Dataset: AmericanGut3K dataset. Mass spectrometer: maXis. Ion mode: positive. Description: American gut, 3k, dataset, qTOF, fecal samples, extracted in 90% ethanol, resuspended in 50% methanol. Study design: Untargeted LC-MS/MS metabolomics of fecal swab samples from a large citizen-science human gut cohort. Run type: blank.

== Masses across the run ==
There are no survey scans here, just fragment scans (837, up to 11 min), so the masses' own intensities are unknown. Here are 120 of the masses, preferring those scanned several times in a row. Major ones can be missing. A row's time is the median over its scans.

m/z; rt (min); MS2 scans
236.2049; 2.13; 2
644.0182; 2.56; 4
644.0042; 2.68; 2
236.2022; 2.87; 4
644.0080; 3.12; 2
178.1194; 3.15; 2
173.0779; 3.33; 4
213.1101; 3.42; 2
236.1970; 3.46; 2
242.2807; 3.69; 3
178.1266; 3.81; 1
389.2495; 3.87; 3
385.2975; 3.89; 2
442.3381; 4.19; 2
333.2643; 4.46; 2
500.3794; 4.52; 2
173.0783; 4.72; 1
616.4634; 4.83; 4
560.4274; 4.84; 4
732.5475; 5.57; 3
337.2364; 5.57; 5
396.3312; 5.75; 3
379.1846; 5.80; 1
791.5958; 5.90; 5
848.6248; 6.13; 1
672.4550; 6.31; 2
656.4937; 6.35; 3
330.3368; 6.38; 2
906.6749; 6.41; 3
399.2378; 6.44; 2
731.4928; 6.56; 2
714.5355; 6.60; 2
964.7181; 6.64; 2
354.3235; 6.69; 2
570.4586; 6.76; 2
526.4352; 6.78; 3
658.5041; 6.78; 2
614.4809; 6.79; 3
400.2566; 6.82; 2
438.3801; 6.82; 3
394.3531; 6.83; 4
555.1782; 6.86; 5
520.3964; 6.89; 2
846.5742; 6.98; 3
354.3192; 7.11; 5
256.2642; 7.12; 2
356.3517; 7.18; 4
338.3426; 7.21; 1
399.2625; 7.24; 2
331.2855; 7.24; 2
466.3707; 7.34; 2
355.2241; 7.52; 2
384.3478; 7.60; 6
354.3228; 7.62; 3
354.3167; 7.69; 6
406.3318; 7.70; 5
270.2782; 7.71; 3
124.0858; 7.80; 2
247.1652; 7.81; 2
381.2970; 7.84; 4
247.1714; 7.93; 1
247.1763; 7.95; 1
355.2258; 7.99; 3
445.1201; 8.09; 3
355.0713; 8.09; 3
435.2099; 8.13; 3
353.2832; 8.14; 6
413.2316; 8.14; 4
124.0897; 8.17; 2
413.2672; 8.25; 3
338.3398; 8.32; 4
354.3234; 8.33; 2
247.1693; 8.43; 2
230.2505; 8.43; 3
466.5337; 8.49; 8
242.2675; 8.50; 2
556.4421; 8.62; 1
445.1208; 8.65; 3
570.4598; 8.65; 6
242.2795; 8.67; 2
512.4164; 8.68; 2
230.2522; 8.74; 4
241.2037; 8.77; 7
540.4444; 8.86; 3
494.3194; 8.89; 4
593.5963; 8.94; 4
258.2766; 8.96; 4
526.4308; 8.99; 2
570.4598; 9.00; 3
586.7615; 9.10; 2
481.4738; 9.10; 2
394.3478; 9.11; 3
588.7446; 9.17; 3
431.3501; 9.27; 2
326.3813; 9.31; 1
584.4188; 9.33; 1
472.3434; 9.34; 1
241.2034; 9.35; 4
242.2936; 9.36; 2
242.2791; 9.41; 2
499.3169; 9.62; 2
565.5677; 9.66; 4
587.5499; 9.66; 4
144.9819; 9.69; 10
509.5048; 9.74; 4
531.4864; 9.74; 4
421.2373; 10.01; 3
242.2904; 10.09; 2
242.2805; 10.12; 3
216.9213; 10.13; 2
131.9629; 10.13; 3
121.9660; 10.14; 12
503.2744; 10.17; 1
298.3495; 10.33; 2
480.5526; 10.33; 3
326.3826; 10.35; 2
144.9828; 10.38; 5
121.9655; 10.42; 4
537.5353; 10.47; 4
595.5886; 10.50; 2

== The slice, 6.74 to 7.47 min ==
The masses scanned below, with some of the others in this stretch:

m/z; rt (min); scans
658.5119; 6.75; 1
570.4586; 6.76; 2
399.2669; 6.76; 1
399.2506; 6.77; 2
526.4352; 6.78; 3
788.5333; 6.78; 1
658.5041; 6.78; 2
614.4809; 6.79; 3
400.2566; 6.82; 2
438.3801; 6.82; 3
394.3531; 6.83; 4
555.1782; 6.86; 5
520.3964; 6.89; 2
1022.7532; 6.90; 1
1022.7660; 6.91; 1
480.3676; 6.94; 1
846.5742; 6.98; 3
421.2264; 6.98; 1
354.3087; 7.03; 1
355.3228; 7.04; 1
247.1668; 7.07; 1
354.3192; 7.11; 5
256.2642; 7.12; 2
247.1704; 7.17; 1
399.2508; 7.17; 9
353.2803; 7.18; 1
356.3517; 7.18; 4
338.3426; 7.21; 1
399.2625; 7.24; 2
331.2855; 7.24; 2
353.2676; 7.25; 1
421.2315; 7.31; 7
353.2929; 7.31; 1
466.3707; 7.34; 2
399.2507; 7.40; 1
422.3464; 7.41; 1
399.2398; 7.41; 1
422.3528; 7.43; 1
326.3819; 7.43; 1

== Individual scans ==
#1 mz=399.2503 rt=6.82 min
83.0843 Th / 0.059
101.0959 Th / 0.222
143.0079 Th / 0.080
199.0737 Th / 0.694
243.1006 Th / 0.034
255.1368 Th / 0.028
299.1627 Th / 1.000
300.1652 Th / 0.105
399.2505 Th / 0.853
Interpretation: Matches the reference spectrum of Tri(butoxyethyl)phosphate. Formula C18H39O7P, ion [M+H]+, structure CCCCOCCOP(=O)(OCCOCCCC)OCCOCCCC.
Assigned peaks: 399.2505 C18H40O7P+ (precursor); 299.1627 C12H28O6P+ (*OP(=O)(OCCOCCCC)OCCOCCCC); 101.0959 C6H13O+ (*CCOCCCC); 83.0843 C6H11+

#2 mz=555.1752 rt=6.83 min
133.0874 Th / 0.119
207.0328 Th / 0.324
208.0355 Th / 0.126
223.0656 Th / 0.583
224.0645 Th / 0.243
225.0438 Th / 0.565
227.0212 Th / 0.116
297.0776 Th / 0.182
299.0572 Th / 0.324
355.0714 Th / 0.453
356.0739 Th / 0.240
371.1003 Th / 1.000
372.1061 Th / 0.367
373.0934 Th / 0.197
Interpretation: Likely siloxane background ion. Confidence 0.95.

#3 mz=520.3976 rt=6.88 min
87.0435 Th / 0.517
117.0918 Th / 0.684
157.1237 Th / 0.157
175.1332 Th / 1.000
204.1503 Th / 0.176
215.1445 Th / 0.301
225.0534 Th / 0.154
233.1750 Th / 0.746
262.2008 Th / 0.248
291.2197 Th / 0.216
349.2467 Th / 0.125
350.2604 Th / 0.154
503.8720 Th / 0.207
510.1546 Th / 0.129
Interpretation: Small ions: 117.0918 C6H13O2+, 87.0435 C4H7O2+.

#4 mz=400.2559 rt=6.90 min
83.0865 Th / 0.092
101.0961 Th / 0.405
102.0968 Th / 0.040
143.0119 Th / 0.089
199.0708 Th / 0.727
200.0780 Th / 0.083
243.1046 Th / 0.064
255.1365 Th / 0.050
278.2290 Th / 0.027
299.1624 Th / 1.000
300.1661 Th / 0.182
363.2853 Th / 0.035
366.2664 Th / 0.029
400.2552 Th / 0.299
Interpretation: [M+H]+ of C18H39O7P, probably Tri(butoxyethyl)phosphate, CCCCOCCOP(=O)(OCCOCCCC)OCCOCCCC. The selected precursor is its M+1 isotope peak. Confidence 0.80.

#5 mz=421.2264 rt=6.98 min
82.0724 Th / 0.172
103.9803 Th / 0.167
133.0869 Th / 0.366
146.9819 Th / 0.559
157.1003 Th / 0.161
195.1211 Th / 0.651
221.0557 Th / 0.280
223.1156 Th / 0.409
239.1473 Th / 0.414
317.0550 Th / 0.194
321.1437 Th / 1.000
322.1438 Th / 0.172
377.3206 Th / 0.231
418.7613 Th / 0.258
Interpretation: Small ions: 157.1003 C12H13+.

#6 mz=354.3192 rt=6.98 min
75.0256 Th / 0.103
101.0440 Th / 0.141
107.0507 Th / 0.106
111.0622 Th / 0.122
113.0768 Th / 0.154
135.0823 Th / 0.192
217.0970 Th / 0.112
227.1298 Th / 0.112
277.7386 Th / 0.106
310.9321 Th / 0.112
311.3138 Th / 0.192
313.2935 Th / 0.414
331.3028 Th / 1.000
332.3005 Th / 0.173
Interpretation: Neutral losses: HNCO to 311.3138.

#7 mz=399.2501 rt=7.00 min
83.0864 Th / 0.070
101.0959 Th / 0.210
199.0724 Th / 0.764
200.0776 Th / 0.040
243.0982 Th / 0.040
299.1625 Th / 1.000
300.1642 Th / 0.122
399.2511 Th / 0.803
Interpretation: [M+H]+ of Tri(butoxyethyl)phosphate (C18H39O7P); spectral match. CCCCOCCOP(=O)(OCCOCCCC)OCCOCCCC.
Assigned peaks: 399.2511 C18H40O7P+ (precursor); 299.1625 C12H28O6P+ (*OP(=O)(OCCOCCCC)OCCOCCCC); 243.0982 C8H20O6P+; 199.0724 C6H16O5P+; 101.0959 C6H13O+ (*CCOCCCC)

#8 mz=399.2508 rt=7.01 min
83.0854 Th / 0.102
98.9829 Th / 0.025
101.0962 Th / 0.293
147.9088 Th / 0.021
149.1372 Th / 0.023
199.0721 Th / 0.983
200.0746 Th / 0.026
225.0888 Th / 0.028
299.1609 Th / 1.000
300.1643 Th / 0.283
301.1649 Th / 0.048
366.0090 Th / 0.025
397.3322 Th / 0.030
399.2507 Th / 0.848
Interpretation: Formula C18H39O7P, ion [M+H]+. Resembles Tri(butoxyethyl)phosphate (CCCCOCCOP(=O)(OCCOCCCC)OCCOCCCC) but not peak for peak; possibly an isomer.
Assigned peaks: 399.2507 C18H40O7P+ (precursor); 299.1609 C12H28O6P+; 225.0888 C8H18O5P+; 199.0721 C6H16O5P+; 101.0962 C6H13O+; 83.0854 C6H11+

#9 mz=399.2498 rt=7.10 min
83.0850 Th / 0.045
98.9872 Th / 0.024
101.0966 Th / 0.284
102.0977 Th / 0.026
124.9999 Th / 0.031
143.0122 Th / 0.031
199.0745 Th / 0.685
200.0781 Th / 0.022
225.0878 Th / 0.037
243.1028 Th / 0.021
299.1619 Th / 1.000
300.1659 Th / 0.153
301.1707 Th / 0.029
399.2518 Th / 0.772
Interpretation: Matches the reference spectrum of Tri(butoxyethyl)phosphate. Formula C18H39O7P, ion [M+H]+, structure C(C)CCOCCOP(=O)(OCCOCCCC)OCCOCCCC.
Assigned peaks: 399.2518 C18H40O7P+ (precursor); 299.1619 C12H28O6P+ (*OP(=O)(OCCOCCCC)OCCOCCCC); 225.0878 C8H18O5P+; 124.9999 C2H6O4P+; 101.0966 C6H13O+ (*CCOCCCC); 83.0850 C6H11+

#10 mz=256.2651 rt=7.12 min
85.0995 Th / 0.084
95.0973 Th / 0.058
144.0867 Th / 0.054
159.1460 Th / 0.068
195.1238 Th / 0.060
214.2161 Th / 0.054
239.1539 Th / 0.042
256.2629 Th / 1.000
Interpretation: Tentative composition C16H34NO+. This scan alone may not settle the call.

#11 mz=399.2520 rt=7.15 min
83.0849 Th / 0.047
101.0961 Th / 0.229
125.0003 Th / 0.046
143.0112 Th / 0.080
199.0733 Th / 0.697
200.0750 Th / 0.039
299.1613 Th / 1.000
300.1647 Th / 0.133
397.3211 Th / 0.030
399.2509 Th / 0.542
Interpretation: Neutral formula C18H39O7P ([M+H]+); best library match Tri(butoxyethyl)phosphate, SMILES CCCCOCCOP(=O)(OCCOCCCC)OCCOCCCC.
Assigned peaks: 399.2509 C18H40O7P+ (precursor); 299.1613 C12H28O6P+ (*OP(=O)(OCCOCCCC)OCCOCCCC); 199.0733 C6H16O5P+; 125.0003 C2H6O4P+; 101.0961 C6H13O+ (*CCOCCCC); 83.0849 C6H11+

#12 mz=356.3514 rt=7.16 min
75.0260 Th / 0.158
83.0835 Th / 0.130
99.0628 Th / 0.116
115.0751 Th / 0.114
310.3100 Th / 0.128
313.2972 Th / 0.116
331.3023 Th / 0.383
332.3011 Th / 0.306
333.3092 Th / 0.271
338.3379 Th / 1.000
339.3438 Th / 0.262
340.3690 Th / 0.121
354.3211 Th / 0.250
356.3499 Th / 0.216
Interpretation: Composition C22H46NO2+; not identified further. Some main peaks are unassigned, so the spectrum may be mixed.

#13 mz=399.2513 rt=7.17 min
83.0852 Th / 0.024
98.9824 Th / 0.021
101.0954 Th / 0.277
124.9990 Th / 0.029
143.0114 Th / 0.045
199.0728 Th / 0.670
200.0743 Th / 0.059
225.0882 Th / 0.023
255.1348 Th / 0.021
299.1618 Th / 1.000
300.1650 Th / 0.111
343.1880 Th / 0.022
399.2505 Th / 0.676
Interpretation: [M+H]+ of Tri(butoxyethyl)phosphate (C18H39O7P); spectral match. CCCCOCCOP(=O)(OCCOCCCC)OCCOCCCC.
Assigned peaks: 399.2505 C18H40O7P+ (precursor); 299.1618 C12H28O6P+ (*OP(=O)(OCCOCCCC)OCCOCCCC); 255.1348 C10H24O5P+; 225.0882 C8H18O5P+; 199.0728 C6H16O5P+; 124.9990 C2H6O4P+; 101.0954 C6H13O+ (*CCOCCCC); 83.0852 C6H11+

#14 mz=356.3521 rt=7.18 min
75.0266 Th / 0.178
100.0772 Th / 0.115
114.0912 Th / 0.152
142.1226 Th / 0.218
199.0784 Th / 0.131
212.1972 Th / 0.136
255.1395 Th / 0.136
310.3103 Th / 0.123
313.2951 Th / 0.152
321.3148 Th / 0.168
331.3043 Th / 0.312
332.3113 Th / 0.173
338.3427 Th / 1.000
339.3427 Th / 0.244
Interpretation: Composition C22H46NO2+; not identified further. Confidence 0.96.
Structure candidates for C22H45NO2 [M+H]+, most likely first: 0.05 6-(hexadecylamino)hexanoic acid, CCCCCCCCCCCCCCCCNCCCCCC(=O)O; 0.05 N-butyl-12-hydroxyoctadecanamide, CCCCCCC(O)CCCCCCCCCCC(=O)NCCCC; 0.90 none of these
Assigned peaks: 338.3427 C22H44NO+; 321.3148 C22H41O+; 310.3103 C20H40NO+; 142.1226 C8H16NO+; 114.0912 C6H12NO+

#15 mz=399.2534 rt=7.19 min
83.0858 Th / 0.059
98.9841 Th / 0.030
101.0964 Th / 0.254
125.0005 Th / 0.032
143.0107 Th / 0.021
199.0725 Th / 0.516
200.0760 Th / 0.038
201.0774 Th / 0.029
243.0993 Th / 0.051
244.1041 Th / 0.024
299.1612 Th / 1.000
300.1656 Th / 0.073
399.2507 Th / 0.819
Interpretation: Neutral formula C18H39O7P ([M+H]+); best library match Tri(butoxyethyl)phosphate, SMILES CCCCOCCOP(=O)(OCCOCCCC)OCCOCCCC.
Assigned peaks: 399.2507 C18H40O7P+ (precursor); 299.1612 C12H28O6P+ (*OP(=O)(OCCOCCCC)OCCOCCCC); 243.0993 C8H20O6P+; 199.0725 C6H16O5P+; 143.0107 C2H8O5P+; 125.0005 C2H6O4P+; 101.0964 C6H13O+ (*CCOCCCC); 98.9841 H4O4P+; 83.0858 C6H11+

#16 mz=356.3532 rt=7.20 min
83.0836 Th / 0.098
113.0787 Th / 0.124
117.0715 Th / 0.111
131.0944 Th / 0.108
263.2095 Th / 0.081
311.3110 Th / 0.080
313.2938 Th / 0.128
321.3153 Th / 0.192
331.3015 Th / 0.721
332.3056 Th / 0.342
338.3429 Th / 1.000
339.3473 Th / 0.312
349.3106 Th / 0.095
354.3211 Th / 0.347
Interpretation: Composition C22H46NO2+; not identified further.

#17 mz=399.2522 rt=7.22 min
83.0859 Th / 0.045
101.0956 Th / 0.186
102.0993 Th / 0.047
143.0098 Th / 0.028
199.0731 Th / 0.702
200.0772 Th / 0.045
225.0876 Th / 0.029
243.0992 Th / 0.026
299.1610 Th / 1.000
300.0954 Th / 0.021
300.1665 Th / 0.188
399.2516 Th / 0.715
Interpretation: Tri(butoxyethyl)phosphate, C18H39O7P, [M+H]+, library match (level 2). SMILES CCCCOCCOP(=O)(OCCOCCCC)OCCOCCCC.
Assigned peaks: 399.2516 C18H40O7P+ (precursor); 299.1610 C12H28O6P+ (*OP(=O)(OCCOCCCC)OCCOCCCC); 243.0992 C8H20O6P+; 225.0876 C8H18O5P+; 199.0731 C6H16O5P+; 143.0098 C2H8O5P+; 101.0956 C6H13O+ (*CCOCCCC); 83.0859 C6H11+

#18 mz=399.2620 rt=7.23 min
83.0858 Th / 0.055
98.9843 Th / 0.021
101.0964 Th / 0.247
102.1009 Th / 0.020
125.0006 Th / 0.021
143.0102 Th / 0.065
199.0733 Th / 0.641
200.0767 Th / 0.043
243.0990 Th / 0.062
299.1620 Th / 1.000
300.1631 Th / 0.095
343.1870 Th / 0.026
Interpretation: Small ions: 101.0964 C6H13O+, 83.0858 C6H11+.

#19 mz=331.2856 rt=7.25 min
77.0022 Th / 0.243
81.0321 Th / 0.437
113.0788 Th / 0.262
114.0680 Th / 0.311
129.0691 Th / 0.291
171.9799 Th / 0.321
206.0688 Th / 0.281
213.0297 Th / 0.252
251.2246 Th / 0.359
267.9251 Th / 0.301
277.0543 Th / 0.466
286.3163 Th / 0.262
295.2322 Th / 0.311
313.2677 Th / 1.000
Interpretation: Composition C19H39O4+; not identified further. This scan alone may not settle the call.

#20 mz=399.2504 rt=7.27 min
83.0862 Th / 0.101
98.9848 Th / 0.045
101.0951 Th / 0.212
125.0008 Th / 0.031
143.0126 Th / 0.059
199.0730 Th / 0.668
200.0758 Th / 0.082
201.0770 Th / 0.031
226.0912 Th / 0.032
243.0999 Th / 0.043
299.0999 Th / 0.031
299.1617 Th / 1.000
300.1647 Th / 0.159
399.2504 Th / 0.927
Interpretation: Formula C18H39O7P, ion [M+H]+. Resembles Tri(butoxyethyl)phosphate (CCCCOCCOP(=O)(OCCOCCCC)OCCOCCCC) but not peak for peak; possibly an isomer.
Assigned peaks: 399.2504 C18H40O7P+ (precursor); 299.1617 C12H28O6P+; 243.0999 C8H20O6P+; 199.0730 C6H16O5P+; 101.0951 C6H13O+; 98.9848 H4O4P+; 83.0862 C6H11+

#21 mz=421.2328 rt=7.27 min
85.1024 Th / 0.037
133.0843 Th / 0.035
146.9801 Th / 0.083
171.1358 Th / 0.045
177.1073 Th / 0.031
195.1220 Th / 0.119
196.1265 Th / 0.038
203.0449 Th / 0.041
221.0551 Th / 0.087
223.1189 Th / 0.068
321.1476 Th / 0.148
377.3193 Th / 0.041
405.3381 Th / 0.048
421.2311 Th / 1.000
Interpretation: Tentative composition C18H39NaO7P+. This scan alone may not settle the call.

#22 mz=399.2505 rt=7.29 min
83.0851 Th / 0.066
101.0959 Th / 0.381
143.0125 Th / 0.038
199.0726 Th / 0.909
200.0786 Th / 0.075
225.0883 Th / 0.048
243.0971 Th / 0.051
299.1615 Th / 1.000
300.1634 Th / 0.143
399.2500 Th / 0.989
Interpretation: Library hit: Tri(butoxyethyl)phosphate; C18H39O7P; [M+H]+; CCCCOCCOP(=O)(OCCOCCCC)OCCOCCCC.
Assigned peaks: 399.2500 C18H40O7P+ (precursor); 299.1615 C12H28O6P+ (*OP(=O)(OCCOCCCC)OCCOCCCC); 225.0883 C8H18O5P+; 199.0726 C6H16O5P+; 101.0959 C6H13O+ (*CCOCCCC); 83.0851 C6H11+

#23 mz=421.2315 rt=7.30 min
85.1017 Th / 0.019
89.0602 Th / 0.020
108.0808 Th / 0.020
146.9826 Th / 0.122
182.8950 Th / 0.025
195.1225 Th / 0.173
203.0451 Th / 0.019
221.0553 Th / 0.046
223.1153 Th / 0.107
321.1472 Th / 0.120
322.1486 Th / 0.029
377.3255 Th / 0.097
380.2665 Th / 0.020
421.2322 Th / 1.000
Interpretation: Tentative composition C18H39NaO7P+.

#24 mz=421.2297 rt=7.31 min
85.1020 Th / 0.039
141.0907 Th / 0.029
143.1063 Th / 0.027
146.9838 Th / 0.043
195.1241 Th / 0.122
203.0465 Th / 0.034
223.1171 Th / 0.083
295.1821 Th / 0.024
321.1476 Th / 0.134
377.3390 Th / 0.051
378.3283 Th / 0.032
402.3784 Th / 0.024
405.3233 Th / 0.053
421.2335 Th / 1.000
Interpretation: Tentative composition C18H39NaO7P+. This scan alone may not settle the call.

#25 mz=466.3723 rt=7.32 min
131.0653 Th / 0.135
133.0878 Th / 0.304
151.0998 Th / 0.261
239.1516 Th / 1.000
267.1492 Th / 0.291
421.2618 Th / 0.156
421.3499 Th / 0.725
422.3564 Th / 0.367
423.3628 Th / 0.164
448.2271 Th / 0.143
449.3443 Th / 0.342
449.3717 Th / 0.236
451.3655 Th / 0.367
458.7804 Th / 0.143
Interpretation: Neutral losses: NH3 to 449.3443, CH3NO to 421.3499.

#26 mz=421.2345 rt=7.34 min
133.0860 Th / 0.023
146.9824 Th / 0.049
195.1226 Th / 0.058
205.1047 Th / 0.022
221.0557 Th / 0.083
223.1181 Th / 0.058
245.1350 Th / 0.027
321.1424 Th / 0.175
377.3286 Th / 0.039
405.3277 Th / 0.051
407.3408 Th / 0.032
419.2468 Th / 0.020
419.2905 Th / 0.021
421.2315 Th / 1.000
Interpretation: Tentatively Tri(butoxyethyl)phosphate, CCCCOCCOP(=O)(OCCOCCCC)OCCOCCCC (C18H39O7P, [M+Na]+).

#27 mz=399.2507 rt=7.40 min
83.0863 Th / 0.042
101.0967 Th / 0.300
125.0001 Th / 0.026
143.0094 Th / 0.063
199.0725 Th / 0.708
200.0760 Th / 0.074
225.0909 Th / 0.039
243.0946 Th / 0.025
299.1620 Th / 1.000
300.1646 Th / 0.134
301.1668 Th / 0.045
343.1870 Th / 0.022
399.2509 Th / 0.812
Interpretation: Tri(butoxyethyl)phosphate, C18H39O7P, [M+H]+, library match (level 2). SMILES CCCCOCCOP(=O)(OCCOCCCC)OCCOCCCC.
Assigned peaks: 399.2509 C18H40O7P+ (precursor); 299.1620 C12H28O6P+ (*OP(=O)(OCCOCCCC)OCCOCCCC); 199.0725 C6H16O5P+; 143.0094 C2H8O5P+; 125.0001 C2H6O4P+; 101.0967 C6H13O+ (*CCOCCCC); 83.0863 C6H11+

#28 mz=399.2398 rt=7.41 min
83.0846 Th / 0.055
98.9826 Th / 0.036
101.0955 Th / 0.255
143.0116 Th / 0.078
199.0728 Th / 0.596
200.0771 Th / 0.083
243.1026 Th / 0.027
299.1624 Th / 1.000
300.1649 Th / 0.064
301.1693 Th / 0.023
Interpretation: Small ions: 83.0846 C6H11+. Candidate ion formulas, none certain: C22H31N4O3+ 0.11.

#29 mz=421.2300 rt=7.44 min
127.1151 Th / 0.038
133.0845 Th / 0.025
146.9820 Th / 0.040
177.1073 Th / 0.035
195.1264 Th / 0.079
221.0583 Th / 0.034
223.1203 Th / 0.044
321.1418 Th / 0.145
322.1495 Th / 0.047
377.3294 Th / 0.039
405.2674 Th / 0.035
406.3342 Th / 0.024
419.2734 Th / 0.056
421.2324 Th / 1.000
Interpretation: Composition C18H39NaO7P+; not identified further. This scan alone may not settle the call.

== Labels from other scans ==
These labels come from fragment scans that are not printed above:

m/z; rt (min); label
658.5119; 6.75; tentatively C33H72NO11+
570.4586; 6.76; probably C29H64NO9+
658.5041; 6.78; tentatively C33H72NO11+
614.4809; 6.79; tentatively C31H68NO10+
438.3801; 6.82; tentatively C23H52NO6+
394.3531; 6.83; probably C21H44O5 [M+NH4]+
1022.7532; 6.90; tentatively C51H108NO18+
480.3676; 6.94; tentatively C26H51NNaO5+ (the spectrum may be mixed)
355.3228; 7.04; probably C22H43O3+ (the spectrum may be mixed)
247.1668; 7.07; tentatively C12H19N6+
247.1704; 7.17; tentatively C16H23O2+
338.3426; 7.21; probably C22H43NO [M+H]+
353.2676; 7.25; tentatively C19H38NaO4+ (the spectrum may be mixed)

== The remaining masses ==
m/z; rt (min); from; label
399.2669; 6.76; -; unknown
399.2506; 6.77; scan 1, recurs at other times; putatively Tri(butoxyethyl)phosphate, C18H39O7P [M+H]+, usually a lab contaminant (perhaps background, or a peak's tail)
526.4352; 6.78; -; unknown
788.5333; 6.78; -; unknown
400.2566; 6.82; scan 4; perhaps an isotope peak of C18H40O7P+
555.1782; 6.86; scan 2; probably a siloxane background ion
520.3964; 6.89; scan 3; unknown
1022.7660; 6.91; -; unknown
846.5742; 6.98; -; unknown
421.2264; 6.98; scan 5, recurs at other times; unknown (perhaps background, or a peak's tail)
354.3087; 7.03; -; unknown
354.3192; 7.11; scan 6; unknown
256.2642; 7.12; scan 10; tentatively C16H34NO+
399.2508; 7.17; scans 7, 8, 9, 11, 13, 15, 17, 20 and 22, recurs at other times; putatively Tri(butoxyethyl)phosphate, C18H39O7P [M+H]+, usually a lab contaminant (perhaps background, or a peak's tail)
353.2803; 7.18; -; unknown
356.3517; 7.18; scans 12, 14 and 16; probably C22H46NO2+ (the spectrum may be mixed)
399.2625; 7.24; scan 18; unknown
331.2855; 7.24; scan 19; probably C19H39O4+
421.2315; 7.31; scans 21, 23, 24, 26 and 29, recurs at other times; tentatively Tri(butoxyethyl)phosphate, C18H39O7P [M+Na]+, usually a lab contaminant (perhaps background, or a peak's tail)
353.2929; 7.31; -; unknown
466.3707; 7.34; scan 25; unknown
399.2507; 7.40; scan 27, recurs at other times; putatively Tri(butoxyethyl)phosphate, C18H39O7P [M+H]+, usually a lab contaminant (perhaps background, or a peak's tail)
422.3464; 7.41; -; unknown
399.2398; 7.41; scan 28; unknown
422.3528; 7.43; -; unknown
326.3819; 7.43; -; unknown